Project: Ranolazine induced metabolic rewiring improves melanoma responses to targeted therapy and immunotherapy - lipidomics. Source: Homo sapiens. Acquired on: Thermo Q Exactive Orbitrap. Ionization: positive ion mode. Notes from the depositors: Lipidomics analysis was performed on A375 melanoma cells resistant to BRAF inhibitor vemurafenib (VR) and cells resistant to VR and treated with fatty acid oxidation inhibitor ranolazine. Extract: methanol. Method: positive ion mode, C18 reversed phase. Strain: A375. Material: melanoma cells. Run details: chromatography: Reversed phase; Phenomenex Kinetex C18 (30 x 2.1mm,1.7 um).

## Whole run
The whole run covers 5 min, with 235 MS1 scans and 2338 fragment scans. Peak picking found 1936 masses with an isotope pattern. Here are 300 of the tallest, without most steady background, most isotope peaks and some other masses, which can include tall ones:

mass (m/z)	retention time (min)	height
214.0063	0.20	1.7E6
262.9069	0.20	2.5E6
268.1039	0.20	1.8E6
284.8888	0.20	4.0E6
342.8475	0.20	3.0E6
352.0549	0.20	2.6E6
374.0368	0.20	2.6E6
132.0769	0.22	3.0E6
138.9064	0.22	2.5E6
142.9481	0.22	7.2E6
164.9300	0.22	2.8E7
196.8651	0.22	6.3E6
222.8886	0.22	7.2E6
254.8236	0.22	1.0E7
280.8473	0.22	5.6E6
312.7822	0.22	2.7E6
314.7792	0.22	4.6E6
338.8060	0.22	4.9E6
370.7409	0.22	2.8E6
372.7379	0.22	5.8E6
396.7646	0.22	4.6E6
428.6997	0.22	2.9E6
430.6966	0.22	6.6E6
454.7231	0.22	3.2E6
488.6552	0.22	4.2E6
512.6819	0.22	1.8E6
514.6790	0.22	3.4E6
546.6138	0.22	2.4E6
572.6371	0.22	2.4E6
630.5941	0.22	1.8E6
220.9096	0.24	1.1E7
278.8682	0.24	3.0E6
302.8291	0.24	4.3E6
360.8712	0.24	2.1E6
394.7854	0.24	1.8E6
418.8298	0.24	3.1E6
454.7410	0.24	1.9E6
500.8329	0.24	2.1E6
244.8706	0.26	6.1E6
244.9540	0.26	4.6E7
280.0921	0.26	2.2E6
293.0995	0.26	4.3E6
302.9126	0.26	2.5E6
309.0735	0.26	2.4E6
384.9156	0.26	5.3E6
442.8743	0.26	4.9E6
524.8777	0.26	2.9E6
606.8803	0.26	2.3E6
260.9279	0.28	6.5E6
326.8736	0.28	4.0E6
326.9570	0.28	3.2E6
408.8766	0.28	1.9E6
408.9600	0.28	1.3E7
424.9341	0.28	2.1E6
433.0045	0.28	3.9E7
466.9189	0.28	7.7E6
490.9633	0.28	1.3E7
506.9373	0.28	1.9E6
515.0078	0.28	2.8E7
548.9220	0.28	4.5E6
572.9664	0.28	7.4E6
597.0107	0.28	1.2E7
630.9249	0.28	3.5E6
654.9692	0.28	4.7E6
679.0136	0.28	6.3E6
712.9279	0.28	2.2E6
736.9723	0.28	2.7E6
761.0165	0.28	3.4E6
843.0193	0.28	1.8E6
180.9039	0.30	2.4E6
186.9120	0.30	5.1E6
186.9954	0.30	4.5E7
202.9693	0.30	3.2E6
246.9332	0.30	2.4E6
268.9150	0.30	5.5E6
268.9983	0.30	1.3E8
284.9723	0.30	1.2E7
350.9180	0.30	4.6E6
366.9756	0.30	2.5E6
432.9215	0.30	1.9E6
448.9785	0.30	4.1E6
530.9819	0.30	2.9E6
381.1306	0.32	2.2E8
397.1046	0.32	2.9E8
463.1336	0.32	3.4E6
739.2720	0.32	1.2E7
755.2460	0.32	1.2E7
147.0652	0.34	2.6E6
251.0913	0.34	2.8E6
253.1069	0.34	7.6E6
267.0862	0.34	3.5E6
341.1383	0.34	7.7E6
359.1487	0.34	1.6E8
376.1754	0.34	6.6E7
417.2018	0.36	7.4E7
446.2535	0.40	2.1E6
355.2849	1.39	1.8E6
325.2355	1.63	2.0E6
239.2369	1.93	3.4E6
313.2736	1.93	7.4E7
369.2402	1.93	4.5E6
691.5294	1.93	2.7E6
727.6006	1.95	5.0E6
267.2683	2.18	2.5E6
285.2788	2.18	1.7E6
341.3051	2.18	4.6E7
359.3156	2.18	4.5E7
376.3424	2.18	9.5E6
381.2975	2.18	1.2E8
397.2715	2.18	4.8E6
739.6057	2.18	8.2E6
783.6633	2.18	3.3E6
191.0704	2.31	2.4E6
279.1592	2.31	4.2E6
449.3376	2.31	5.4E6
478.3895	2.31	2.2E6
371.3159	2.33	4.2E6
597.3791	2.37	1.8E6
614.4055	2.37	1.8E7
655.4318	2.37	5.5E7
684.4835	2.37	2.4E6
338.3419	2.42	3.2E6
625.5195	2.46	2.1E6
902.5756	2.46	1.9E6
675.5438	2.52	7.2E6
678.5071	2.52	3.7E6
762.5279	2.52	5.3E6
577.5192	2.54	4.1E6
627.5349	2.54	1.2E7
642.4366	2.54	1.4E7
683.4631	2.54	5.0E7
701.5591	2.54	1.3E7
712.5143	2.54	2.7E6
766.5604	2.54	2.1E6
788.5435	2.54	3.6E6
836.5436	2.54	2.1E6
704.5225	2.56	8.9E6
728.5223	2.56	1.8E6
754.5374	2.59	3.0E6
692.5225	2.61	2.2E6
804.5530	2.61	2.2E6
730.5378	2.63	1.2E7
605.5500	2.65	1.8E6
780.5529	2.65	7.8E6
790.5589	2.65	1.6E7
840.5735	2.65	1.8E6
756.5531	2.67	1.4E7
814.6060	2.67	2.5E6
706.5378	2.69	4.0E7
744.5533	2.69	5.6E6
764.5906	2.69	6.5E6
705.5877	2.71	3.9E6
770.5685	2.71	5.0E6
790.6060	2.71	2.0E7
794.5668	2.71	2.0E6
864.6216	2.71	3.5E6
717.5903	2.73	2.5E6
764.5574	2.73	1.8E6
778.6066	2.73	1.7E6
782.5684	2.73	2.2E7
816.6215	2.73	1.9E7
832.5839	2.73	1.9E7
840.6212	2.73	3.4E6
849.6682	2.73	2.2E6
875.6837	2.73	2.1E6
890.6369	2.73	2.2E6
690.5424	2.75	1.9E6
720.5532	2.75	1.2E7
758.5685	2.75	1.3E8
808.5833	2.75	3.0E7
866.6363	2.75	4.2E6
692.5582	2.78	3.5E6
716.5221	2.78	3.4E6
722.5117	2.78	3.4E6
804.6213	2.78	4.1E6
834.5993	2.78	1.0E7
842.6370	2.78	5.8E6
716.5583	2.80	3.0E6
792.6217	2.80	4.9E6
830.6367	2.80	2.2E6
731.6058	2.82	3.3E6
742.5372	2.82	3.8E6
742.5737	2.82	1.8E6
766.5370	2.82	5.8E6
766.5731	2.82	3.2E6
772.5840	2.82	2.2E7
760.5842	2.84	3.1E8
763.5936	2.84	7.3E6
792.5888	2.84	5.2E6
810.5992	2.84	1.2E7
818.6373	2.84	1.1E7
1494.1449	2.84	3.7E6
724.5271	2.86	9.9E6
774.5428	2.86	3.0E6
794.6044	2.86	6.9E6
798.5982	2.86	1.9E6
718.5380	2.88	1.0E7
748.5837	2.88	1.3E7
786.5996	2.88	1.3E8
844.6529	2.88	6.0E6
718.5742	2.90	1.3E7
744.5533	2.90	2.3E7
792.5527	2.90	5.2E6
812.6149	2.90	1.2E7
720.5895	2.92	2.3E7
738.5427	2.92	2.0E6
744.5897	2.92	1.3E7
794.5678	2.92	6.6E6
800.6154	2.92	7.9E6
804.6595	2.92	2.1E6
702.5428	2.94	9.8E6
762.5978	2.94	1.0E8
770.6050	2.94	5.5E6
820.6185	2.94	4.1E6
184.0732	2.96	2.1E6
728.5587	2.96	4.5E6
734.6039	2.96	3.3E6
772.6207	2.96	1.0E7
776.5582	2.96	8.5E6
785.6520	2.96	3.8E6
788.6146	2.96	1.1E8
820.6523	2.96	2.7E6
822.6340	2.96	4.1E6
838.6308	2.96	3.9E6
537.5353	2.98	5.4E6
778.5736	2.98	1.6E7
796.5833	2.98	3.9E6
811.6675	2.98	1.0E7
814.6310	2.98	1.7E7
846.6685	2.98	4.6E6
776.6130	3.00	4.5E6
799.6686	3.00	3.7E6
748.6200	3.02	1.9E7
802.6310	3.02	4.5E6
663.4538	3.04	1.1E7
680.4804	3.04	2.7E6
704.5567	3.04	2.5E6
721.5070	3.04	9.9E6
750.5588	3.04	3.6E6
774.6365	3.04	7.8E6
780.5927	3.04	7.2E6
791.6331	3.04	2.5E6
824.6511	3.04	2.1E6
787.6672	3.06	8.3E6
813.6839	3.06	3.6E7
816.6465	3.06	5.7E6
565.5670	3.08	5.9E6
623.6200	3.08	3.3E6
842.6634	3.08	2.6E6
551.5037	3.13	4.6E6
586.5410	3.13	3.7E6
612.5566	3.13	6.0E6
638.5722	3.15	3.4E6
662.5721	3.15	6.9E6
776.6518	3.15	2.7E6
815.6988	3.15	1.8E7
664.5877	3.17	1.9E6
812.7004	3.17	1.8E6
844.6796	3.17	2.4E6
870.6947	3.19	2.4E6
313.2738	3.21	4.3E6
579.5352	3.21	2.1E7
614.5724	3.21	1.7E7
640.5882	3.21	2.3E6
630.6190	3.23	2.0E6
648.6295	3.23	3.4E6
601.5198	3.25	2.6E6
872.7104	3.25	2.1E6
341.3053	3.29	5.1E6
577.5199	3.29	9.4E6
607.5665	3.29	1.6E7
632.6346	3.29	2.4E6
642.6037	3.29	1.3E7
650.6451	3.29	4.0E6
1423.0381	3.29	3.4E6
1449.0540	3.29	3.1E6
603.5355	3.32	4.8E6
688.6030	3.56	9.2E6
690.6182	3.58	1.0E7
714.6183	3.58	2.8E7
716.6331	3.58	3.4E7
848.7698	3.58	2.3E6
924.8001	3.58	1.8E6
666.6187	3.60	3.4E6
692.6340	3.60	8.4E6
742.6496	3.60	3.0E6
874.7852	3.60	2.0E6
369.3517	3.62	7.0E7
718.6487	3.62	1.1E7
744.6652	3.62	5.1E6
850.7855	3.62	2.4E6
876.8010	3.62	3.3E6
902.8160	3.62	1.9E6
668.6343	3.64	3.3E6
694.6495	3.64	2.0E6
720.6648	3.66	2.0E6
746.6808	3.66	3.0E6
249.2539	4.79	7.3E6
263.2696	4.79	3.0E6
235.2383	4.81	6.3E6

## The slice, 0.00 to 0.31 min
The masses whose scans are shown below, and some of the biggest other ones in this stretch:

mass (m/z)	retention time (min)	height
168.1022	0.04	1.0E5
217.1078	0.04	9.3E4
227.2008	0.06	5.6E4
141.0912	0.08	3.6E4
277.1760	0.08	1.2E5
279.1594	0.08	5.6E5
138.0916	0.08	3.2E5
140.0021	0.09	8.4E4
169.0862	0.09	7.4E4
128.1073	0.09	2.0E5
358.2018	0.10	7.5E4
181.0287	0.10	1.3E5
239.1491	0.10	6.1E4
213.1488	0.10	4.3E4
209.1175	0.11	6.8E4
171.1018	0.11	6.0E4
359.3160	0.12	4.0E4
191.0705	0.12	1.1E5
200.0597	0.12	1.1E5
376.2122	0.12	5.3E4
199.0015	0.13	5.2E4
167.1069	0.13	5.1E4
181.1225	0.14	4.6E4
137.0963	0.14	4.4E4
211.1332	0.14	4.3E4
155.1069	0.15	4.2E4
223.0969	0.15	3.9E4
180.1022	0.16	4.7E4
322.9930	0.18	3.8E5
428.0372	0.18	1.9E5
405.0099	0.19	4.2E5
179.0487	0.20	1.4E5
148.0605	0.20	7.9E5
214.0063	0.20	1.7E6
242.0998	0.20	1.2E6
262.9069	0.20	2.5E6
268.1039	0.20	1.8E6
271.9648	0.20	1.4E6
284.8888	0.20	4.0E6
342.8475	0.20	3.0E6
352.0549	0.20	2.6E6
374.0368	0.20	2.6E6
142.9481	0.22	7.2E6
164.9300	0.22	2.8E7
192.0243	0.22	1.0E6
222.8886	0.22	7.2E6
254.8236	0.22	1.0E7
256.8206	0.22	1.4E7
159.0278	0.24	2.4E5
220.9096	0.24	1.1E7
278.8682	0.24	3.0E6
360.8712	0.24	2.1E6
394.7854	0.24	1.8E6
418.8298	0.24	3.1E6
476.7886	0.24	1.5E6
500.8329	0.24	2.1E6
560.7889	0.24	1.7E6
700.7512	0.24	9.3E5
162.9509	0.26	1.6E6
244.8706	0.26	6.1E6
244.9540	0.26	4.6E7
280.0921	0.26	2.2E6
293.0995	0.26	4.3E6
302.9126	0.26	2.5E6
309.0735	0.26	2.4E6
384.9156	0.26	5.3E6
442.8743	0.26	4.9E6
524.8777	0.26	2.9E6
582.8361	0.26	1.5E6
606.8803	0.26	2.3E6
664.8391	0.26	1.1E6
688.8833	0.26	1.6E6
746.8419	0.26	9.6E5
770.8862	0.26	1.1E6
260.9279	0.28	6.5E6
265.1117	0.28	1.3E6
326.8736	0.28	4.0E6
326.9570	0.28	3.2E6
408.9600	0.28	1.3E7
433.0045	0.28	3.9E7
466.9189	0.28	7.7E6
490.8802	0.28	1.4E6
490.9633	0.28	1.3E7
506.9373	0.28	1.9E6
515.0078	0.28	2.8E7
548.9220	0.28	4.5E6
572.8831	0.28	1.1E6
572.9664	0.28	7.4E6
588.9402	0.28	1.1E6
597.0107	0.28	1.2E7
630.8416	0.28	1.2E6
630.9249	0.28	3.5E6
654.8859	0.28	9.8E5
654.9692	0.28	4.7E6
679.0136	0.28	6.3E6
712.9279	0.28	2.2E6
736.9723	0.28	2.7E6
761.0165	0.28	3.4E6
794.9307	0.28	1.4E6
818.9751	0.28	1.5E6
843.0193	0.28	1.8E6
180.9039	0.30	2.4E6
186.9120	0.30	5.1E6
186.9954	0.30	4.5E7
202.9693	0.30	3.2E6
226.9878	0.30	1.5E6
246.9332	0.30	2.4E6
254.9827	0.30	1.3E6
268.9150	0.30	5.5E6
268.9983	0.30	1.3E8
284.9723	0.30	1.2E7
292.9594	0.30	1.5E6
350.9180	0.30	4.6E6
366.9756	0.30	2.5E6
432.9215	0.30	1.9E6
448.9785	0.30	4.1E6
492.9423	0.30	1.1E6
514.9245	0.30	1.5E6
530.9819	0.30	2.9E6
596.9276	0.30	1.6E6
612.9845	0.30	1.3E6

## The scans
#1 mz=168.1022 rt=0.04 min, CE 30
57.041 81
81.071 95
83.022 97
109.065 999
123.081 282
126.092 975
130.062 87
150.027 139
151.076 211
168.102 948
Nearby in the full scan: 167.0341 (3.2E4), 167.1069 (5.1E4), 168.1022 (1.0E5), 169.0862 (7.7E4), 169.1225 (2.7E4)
C9H14NO2+; most likely C9H13NO2 as [M+H]+. No structure assigned. (p = 0.75).
Possible structures (probability): Azaspirodecanedione, O=C1CC2(CCCC2)CC(=O)N1 as [M+H]+ (0.48); p-Tolyl acetate, CC(=O)Oc1ccc(C)cc1 as [M+NH4]+ (0.12); o-Tolyl acetate, CC(=O)Oc1ccccc1C as [M+NH4]+ (0.04); none of these (0.36)
Peak assignments: m/z 168.102 C9H14NO2+ precursor; m/z 151.076 C9H11O2+ (NH3 lost); m/z 126.092 C7H12NO+ (C2H2O lost); m/z 123.081 C8H11O+ (CH3NO lost); m/z 109.065 C7H9O+ (C2H5NO lost); m/z 81.071 C6H9+ (C3H5NO2 lost)

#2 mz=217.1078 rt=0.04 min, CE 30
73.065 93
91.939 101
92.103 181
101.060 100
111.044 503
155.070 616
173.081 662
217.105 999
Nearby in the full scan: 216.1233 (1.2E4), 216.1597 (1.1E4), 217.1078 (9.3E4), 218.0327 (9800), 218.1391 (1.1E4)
Fragments with one fitting formula: 101.060 C5H9O2+, 73.065 C4H9O+.

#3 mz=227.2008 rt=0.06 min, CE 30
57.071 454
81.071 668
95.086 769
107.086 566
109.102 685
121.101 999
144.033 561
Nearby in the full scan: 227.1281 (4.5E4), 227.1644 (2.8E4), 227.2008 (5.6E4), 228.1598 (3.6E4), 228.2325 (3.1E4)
Ion formula C14H27O2+; adduct and structure open. (p = 0.98).
Possible structures for C14H26O2 [M+H]+ (probability): 9E-Dodecenyl acetate, CCC=CCCCCCCCCOC(C)=O (0.17); none of these (0.83)
Peak assignments: m/z 121.101 C9H13+; m/z 109.102 C8H13+; m/z 107.086 C8H11+; m/z 95.086 C7H11+; m/z 81.071 C6H9+; m/z 57.071 C4H9+

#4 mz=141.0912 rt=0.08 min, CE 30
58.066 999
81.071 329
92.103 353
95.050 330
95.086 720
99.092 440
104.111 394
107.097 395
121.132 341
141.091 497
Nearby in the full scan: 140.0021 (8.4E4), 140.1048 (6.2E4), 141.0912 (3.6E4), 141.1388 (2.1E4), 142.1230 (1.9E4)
Tentative composition C8H13O2+. The spectrum may be mixed.

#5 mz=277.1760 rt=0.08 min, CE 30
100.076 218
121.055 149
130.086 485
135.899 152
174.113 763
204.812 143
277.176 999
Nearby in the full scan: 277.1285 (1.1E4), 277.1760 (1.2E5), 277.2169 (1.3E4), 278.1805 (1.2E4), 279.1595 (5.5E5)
Tentative composition C12H25N2O5+. (p = 0.81).
Peak assignments: m/z 277.176 C12H25N2O5+ precursor; m/z 174.113 C8H16NO3+; m/z 130.086 C6H12NO2+; m/z 100.076 C5H10NO+

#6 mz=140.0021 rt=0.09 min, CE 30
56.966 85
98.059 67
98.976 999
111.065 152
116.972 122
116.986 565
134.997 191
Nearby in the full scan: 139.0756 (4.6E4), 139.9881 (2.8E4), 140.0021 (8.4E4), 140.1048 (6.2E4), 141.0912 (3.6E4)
Reads as inorganic or metal-containing ion. (p = 0.80) The spectrum may be mixed.

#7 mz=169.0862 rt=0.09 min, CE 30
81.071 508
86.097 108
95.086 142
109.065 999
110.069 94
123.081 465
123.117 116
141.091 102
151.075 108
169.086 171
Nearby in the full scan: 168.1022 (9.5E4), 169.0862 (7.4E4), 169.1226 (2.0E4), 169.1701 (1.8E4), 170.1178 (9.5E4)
Precursor loses CO to 141.091, CH2O2 to 123.081, C2H4O2 to 109.065, C2H2O3 to 95.086. Fragments with one fitting formula: 123.081 C8H11O+, 109.065 C7H9O+, 95.086 C7H11+, 81.071 C6H9+.

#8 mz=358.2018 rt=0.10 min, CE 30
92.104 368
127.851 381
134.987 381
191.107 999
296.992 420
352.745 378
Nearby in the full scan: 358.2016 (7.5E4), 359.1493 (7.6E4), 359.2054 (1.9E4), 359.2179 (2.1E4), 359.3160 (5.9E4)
Tentative composition C21H28NO4+. Much of the strong signal is not assigned to this ion.

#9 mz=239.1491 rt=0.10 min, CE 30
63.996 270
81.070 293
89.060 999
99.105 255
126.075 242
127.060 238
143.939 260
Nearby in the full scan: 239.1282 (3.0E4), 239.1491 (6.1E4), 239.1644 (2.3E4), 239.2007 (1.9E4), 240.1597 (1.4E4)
Ion formula C10H23O6+; adduct and structure open. This scan alone may not settle the call. (p = 0.94) The spectrum may be mixed.
Possible structures for C10H22O6 [M+H]+ (probability): pentaethylene glycol, OCCOCCOCCOCCOCCO (0.40); 4-[2-[2-(2-hydroxyethoxy)ethoxy]ethoxy]butane-1,3-diol, OCCOCCOCCOCC(O)CCO (0.03); none of these (0.57)
Peak assignments: m/z 89.060 C4H9O2+; m/z 81.070 C6H9+; m/z 63.996 C4O+•

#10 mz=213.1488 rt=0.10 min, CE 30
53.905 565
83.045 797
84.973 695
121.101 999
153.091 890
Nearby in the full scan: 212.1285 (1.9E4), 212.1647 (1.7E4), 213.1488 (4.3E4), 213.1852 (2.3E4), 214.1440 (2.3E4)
Tentative composition C12H21O3+. Much of the strong signal is not assigned to this ion. The spectrum may be mixed.

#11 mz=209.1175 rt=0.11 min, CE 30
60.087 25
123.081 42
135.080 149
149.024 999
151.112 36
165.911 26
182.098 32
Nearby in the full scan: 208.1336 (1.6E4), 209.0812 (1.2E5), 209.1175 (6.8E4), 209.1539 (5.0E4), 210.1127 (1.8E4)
Ion formula C12H17O3+; adduct and structure open. Possibly formed in the source. Much of the strong signal is not assigned to this ion. The spectrum may be mixed.

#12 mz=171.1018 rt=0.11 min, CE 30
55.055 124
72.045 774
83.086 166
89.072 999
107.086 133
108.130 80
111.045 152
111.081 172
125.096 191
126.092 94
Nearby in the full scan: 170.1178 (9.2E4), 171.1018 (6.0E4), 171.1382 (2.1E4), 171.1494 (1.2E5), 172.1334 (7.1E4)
Ion formula C9H15O3+; adduct and structure open. The spectrum may be mixed.

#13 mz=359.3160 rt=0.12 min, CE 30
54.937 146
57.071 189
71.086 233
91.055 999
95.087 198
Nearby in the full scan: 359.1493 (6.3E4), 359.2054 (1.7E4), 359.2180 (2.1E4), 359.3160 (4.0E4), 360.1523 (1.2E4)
Tentative composition C21H43O4+. This scan alone may not settle the call. (p = 0.69) The spectrum may be mixed.
Peak assignments: m/z 95.087 C7H11+; m/z 91.055 C7H7+; m/z 71.086 C5H11+; m/z 57.071 C4H9+

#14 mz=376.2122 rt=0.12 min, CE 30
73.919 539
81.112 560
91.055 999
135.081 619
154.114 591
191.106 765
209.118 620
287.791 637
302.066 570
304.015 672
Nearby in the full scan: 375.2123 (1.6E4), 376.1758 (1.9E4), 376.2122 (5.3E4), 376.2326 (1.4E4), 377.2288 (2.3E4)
Likely Bisphenol A (2,3-dihydroxypropyl) glycidyl ether, CC(C)(c1ccc(OCC(O)CO)cc1)c1ccc(OCC2CO2)cc1 (C21H26O5, [M+NH4]+). Much of the strong signal is not assigned to this ion.

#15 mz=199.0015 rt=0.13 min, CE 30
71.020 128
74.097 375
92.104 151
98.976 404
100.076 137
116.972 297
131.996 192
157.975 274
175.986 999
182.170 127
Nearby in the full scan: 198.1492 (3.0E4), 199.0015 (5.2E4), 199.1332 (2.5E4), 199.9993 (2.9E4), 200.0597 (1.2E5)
Reads as inorganic or metal-containing ion. (p = 0.80) The spectrum may be mixed.

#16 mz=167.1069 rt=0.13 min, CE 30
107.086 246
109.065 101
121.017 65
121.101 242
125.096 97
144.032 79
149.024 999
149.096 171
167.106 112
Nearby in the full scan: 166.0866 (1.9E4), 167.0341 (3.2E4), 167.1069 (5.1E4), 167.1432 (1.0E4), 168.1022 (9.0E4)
Ion formula C10H15O2+; adduct and structure open. The spectrum may be mixed.

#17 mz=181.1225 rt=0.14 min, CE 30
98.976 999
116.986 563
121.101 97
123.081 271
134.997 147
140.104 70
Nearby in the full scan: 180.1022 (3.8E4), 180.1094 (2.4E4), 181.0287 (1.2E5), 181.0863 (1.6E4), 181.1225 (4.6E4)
Ion formula C11H17O2+; adduct and structure open. This ion alone may not settle the call. Much of the strong signal is not assigned to this ion. The spectrum may be mixed.

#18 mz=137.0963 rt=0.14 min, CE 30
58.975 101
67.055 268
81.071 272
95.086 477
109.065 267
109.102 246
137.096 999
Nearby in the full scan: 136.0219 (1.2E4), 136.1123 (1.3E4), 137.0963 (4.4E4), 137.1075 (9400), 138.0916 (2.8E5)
Ion formula C9H13O+; adduct and structure open. (p = 1.00).
Possible structures for C9H12O [M+H]+ (probability): 4-Ethyl-2-methylphenol, CCc1ccc(O)c(C)c1 (0.05); 2-Ethyl-6-methylphenol, CCc1cccc(C)c1O (0.04); Cc1ccc(C(C)O)cc1 (0.04); 2-Ethyl-4-methylphenol, CCc1cc(C)ccc1O (0.03); none of these (0.84)
Peak assignments: m/z 137.096 C9H13O+ precursor; m/z 109.102 C8H13+ (CO lost); m/z 109.065 C7H9O+ (C2H4 lost); m/z 95.086 C7H11+ (C2H2O lost); m/z 81.071 C6H9+ (C3H4O lost); m/z 67.055 C5H7+ (C4H6O lost)

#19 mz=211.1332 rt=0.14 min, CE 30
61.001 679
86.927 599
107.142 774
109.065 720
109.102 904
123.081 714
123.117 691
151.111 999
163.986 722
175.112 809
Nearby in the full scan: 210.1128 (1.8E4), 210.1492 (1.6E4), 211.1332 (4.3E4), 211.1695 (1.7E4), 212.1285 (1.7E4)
Tentative composition C12H19O3+. (p = 0.86) The spectrum may be mixed.
Possible structures for C12H18O3 [M+H]+ (probability): 5,9-dimethyl-3-oxodeca-4,8-dienoic acid, CC(C)=CCCC(C)=CC(=O)CC(=O)O (0.17); COC(=O)C1C(C)=CC(=O)CC1C(C)C (0.04); none of these (0.79)
Peak assignments: m/z 175.112 C12H15O+ (2 H2O lost); m/z 123.117 C9H15+ (C3H4O3 lost); m/z 123.081 C8H11O+ (C4H8O2 lost); m/z 109.102 C8H13+; m/z 109.065 C7H9O+

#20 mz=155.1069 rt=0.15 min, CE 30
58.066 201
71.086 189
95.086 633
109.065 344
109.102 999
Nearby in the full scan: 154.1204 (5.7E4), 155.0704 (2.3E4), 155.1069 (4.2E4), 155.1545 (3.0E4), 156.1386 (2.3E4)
C9H15O2+; most likely C9H14O2 as [M+H]+. No structure assigned. (p = 0.96).
Peak assignments: m/z 109.102 C8H13+ (CH2O2 lost); m/z 109.065 C7H9O+ (C2H6O lost); m/z 95.086 C7H11+ (C2H4O2 lost); m/z 71.086 C5H11+ (C4H4O2 lost)

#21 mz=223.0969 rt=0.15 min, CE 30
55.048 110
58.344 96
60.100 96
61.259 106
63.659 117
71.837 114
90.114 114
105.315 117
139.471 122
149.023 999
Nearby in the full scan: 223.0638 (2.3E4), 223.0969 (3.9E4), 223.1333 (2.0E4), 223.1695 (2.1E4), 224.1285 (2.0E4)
Ion formula C12H15O4+; adduct and structure open. This scan alone may not settle the call. (p = 0.90) The spectrum may be mixed.
Possible structures for C12H14O4 [M+H]+ (probability): Diethyl phthalate, CCOC(=O)c1ccccc1C(=O)OCC (0.39); Monobutyl phthalate, CCCCOC(=O)c1ccccc1C(=O)O (0.23); none of these (0.38)
Peak assignments: m/z 149.023 C8H5O3+ (C4H10O lost)

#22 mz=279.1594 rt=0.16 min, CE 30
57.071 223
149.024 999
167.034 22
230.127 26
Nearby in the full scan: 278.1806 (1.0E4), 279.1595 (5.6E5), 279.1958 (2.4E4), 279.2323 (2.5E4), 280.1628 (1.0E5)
Tentatively Dibutyl phthalate, CCCCOC(=O)c1ccccc1C(=O)OCCCC or a related isomer (C16H22O4, [M+H]+). (p = 0.55). Likely class: Benzene and substituted derivatives.
Peak assignments: m/z 149.024 C8H5O3+; m/z 57.071 C4H9+

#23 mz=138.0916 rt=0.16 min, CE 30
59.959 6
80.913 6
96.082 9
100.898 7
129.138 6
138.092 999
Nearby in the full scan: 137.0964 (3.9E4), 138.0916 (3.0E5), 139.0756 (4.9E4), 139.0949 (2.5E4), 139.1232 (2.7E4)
C8H12NO+; most likely C8H11NO as [M+H]+. No structure assigned.

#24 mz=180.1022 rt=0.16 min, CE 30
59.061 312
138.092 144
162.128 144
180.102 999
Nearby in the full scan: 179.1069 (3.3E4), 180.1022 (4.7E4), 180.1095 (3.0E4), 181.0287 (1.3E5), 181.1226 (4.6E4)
Tentative composition C10H14NO2+. This scan alone may not settle the call. The spectrum may be mixed.

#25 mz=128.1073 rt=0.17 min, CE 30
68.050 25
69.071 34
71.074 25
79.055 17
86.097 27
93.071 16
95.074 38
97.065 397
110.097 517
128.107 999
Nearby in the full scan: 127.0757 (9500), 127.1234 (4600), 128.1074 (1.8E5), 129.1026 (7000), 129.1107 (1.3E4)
Ion formula C7H14NO+; adduct and structure open. (p = 1.00).
Peak assignments: m/z 128.107 C7H14NO+ precursor; m/z 110.097 C7H12N+ (H2O lost); m/z 97.065 C6H9O+ (CH5N lost); m/z 86.097 C5H12N+ (C2H2O lost); m/z 69.071 C5H9+ (C2H5NO lost); m/z 68.050 C4H6N+ (C3H8O lost)

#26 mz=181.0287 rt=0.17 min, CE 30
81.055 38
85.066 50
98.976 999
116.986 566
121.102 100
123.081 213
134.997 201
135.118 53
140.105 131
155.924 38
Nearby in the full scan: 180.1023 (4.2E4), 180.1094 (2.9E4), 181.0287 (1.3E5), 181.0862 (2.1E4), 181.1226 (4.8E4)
Reads as inorganic or metal-containing ion. (p = 0.80)

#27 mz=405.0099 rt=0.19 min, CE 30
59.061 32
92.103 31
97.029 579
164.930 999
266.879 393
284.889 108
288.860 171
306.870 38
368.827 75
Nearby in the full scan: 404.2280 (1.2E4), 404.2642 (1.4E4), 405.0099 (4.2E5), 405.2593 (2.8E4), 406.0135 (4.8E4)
Tentative composition C9H15N2O12P2+. Much of the strong signal is not assigned to this ion.

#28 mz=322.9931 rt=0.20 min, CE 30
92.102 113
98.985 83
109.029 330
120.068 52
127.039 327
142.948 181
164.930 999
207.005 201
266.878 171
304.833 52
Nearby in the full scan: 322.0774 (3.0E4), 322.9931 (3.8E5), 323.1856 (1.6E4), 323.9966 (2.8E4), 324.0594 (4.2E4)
Ion formula C6H13O11P2+; adduct and structure open. Much of the strong signal is not assigned to this ion.

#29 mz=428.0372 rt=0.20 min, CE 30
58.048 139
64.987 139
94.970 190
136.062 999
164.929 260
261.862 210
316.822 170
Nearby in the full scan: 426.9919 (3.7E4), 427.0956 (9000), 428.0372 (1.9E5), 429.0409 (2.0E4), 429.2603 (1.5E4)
Tentatively Adenosine 3',5'-diphosphate, Nc1ncnc2c1ncn2C1OC(COP(=O)(O)O)C(OP(=O)(O)O)C1O or a related isomer (C10H15N5O10P2, [M+H]+). (p = 0.66).
Possible structures for C10H15N5O10P2 [M+H]+ (probability): Adenosine 3',5'-diphosphate, Nc1ncnc2c1ncn2C1OC(COP(=O)(O)O)C(OP(=O)(O)O)C1O (0.30); Adenosine 5'-diphosphate, Nc1ncnc2c1ncn2C1OC(COP(=O)(O)OP(=O)(O)O)C(O)C1O (0.06); adenosine-2'-5'-diphosphate, Nc1ncnc2c1ncn2C1OC(COP(=O)(O)O)C(O)C1OP(=O)(O)O (0.06); none of these (0.58)

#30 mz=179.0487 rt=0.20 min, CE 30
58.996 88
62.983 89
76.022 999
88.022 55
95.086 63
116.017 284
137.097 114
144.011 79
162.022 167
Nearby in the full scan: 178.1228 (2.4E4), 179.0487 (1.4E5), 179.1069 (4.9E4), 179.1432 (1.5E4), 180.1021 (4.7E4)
Level 3: C5H10N2O3S | [M+H]+ | Cys-gly or isomer | NC(CS)C(O)=NCC(=O)O.
Peak assignments: m/z 162.022 C5H8NO3S+ (NH3 lost); m/z 144.011 C5H6NO2S+ (H2O + NH3 lost); m/z 116.017 C4H6NOS+ (CH5NO2 lost); m/z 76.022 C2H6NS+; m/z 58.996 C2H3S+

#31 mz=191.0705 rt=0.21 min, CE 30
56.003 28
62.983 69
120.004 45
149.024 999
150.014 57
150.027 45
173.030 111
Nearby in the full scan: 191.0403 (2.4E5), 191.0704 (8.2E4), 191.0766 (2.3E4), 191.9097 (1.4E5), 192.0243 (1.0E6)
Tentative composition C11H11O3+. (p = 0.53) The spectrum may be mixed.
Possible structures for C11H12O4 [M+H-H2O]+ (probability): 2-propoxycarbonylbenzoic acid, CCCOC(=O)c1ccccc1C(=O)O (0.12); none of these (0.88)
Peak assignments: m/z 149.024 C8H5O3+ (C3H6 lost)

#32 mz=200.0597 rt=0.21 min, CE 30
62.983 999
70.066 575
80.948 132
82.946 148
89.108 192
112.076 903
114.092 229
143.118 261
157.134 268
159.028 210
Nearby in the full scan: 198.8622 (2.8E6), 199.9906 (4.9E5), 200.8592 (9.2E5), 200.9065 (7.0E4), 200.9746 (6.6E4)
Probably not a sample metabolite as such: calcium adduct ion, CaC7H14NO3+. This scan alone may not settle the call. (p = 0.77)

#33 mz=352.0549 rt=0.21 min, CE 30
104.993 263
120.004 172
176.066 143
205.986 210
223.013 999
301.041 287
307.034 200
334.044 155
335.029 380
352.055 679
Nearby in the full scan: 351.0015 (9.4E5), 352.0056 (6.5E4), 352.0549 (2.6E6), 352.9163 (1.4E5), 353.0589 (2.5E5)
Precursor loses NH3 to 335.029, C5H7NO3 to 223.013.

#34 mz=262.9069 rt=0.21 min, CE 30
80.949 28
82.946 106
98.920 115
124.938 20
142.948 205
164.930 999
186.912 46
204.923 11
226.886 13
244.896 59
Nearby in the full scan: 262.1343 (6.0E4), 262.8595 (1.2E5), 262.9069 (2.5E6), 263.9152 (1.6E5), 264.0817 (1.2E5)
Reads as inorganic or metal-containing ion. (p = 0.80)

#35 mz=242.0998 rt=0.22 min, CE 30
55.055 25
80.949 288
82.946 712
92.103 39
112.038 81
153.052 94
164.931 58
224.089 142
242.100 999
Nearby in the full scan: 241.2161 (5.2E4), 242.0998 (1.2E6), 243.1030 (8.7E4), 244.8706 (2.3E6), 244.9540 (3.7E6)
Tentative composition C9H17NNaO5+. This spectrum alone may not be enough to confirm it.

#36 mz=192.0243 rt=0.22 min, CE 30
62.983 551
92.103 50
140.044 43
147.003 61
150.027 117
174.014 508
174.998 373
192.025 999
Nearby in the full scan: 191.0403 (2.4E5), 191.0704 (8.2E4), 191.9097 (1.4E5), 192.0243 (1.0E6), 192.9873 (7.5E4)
Precursor loses NH3 to 174.998, H2O to 174.014, CH3NO to 147.003, C5H7NO3 to 62.983.

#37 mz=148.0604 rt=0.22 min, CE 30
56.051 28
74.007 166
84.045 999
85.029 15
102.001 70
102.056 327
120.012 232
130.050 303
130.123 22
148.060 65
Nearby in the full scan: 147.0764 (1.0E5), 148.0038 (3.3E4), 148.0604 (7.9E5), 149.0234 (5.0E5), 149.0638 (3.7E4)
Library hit: glutamic acid; C5H9NO4; [M+H]+; C(N)(CCC(=O)O)C(=O)O.
Peak assignments: m/z 148.060 C5H10NO4+ precursor; m/z 130.050 C5H8NO3+ (H2O lost); m/z 102.056 C4H8NO2+ (CH2O2 lost); m/z 85.029 C4H5O2+ (CH5NO2 lost); m/z 84.045 C4H6NO+ (CH2O2 + H2O lost); m/z 56.051 C3H6N+ (C2H4O4 lost)

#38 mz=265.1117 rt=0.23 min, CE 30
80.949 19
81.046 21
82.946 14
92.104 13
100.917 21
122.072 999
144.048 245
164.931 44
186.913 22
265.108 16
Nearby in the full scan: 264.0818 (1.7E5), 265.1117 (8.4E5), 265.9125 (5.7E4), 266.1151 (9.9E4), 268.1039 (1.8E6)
Ion formula C12H17N4OS+; adduct and structure open. (p = 1.00).
Peak assignments: m/z 144.048 C6H10NOS+; m/z 122.072 C6H8N3+

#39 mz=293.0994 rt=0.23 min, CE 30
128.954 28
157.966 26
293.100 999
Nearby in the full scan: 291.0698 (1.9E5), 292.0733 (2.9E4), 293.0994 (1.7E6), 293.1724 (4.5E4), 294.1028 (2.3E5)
Tentative composition C10H10N10Na+. This ion alone may not settle the call.

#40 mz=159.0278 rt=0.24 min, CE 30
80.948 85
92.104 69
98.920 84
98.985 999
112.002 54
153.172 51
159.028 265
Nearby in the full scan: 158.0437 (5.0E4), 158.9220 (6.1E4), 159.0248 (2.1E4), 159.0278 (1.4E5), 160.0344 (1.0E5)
Ion formula C5H4N4NaO+; adduct and structure open. This ion alone may not settle the call.

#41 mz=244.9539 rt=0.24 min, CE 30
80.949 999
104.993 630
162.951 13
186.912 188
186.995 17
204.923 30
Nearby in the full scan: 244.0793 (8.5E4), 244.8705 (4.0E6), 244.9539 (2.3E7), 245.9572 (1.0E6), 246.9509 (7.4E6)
Reads as inorganic or metal-containing ion. (p = 0.80)

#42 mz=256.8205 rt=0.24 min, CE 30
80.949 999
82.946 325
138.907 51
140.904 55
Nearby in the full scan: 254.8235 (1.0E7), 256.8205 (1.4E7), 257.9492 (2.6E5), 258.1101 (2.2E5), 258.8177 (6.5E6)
Reads as inorganic or metal-containing ion. (p = 0.80)

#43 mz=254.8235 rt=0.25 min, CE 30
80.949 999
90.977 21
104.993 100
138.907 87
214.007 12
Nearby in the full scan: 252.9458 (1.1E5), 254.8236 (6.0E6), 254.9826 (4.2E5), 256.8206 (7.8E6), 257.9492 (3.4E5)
Reads as inorganic or metal-containing ion. (p = 0.80)

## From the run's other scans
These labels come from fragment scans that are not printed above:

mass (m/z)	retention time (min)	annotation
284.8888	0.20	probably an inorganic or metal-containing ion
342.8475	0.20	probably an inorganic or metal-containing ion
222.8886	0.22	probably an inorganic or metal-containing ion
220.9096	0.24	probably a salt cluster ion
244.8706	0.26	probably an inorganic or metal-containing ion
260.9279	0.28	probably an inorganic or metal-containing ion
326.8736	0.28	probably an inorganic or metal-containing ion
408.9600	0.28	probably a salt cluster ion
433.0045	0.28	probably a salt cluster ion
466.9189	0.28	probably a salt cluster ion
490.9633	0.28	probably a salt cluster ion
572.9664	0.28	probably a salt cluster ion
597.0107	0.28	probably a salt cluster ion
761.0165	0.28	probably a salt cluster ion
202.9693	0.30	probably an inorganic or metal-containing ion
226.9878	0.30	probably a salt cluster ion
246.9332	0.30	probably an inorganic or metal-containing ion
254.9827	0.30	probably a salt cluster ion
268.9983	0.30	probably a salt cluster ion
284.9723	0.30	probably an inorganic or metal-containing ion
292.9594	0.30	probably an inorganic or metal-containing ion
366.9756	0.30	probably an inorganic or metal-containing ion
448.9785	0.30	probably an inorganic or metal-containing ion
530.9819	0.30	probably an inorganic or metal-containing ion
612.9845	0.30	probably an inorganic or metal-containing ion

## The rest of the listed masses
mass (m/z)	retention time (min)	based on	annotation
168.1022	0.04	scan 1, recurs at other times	probably C9H13NO2 [M+H]+ (perhaps background, or a peak's tail)
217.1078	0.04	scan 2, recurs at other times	unlabelled (perhaps background, or a peak's tail)
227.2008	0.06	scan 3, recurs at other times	C14H27O2+ (perhaps background, or a peak's tail)
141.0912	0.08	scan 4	tentatively C8H13O2+ (the spectrum may be mixed)
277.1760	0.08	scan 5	tentatively C12H25N2O5+
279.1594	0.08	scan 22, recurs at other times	tentatively Dibutyl phthalate or an isomer, C16H22O4 [M+H]+, usually a lab contaminant (perhaps background, or a peak's tail)
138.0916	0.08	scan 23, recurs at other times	probably C8H11NO [M+H]+ (perhaps background, or a peak's tail)
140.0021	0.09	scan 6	probably an inorganic or metal-containing ion
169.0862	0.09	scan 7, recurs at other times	unlabelled (perhaps background, or a peak's tail)
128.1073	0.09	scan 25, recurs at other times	C7H14NO+ (perhaps background, or a peak's tail)
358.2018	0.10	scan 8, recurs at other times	tentatively C21H28NO4+ (the spectrum may be mixed) (perhaps background, or a peak's tail)
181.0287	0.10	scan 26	probably an inorganic or metal-containing ion
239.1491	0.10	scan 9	probably C10H23O6+ (the spectrum may be mixed)
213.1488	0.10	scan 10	tentatively C12H21O3+ (the spectrum may be mixed)
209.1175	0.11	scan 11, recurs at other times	probably C12H17O3+ (the spectrum may be mixed) (perhaps background, or a peak's tail)
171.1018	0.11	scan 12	probably C9H15O3+ (the spectrum may be mixed)
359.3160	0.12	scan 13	tentatively C21H43O4+ (the spectrum may be mixed)
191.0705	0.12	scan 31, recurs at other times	tentatively C11H11O3+ (the spectrum may be mixed) (perhaps background, or a peak's tail)
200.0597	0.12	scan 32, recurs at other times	probably a calcium adduct ion (perhaps background, or a peak's tail)
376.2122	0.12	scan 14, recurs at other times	likely Bisphenol A (2,3-dihydroxypropyl) glycidyl ether, C21H26O5 [M+NH4]+ (the spectrum may be mixed), usually a lab contaminant (perhaps background, or a peak's tail)
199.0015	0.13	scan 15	probably an inorganic or metal-containing ion
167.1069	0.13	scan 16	probably C10H15O2+ (the spectrum may be mixed)
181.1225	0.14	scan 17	probably C11H17O2+ (the spectrum may be mixed)
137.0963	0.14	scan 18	C9H13O+
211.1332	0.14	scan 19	tentatively C12H19O3+ (the spectrum may be mixed)
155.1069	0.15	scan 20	probably C9H14O2 [M+H]+
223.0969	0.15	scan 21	probably C12H15O4+ (the spectrum may be mixed)
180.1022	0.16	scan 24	tentatively C10H14NO2+ (the spectrum may be mixed)
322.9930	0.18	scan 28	probably C6H13O11P2+ (the spectrum may be mixed)
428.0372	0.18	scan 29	tentatively Adenosine 3',5'-diphosphate or an isomer, C10H15N5O10P2 [M+H]+
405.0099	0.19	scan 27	tentatively C9H15N2O12P2+ (the spectrum may be mixed)
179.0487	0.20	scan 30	tentatively Cys-gly or an isomer, C5H10N2O3S [M+H]+
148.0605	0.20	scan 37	putatively glutamic acid, C5H9NO4 [M+H]+
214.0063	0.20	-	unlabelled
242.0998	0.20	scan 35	tentatively C9H17NNaO5+
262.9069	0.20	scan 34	probably an inorganic or metal-containing ion
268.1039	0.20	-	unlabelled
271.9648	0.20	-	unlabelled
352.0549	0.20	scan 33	unlabelled
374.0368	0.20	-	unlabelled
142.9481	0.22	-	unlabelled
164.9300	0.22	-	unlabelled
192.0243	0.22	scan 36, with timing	probably [M+2Na-H]+ of the molecule that gives 148.0605 (putatively glutamic acid)
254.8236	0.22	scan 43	probably an inorganic or metal-containing ion
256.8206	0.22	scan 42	probably an inorganic or metal-containing ion
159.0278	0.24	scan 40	probably C5H4N4NaO+
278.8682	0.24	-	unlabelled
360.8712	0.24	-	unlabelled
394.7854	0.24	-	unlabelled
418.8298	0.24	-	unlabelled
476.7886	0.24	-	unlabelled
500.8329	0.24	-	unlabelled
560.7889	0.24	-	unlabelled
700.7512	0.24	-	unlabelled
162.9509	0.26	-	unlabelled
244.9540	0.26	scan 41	probably an inorganic or metal-containing ion
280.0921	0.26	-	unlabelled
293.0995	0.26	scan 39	tentatively C10H10N10Na+
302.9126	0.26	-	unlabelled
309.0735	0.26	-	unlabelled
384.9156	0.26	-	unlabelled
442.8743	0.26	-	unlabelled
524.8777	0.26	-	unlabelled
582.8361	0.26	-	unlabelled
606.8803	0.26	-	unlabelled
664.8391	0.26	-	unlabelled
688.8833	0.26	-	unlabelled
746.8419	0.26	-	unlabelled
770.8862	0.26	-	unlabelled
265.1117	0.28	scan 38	C12H17N4OS+
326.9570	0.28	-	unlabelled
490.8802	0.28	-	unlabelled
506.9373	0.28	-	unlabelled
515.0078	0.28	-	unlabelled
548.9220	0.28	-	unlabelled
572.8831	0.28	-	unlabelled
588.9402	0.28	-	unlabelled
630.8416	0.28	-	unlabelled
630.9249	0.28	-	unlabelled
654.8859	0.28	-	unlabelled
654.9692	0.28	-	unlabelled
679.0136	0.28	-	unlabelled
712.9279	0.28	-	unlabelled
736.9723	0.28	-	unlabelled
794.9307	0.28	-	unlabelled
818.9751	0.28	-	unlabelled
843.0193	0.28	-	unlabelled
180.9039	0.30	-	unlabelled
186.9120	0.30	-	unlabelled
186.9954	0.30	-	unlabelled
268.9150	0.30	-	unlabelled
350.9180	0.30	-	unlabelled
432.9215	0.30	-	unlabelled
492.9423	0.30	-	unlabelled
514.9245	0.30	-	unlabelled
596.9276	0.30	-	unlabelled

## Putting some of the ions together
- At 0.20 min, 2 masses probably come from one molecule, putatively glutamic acid (C5H9NO4): 148.0605 [M+H]+ and 192.0243 [M+2Na-H]+.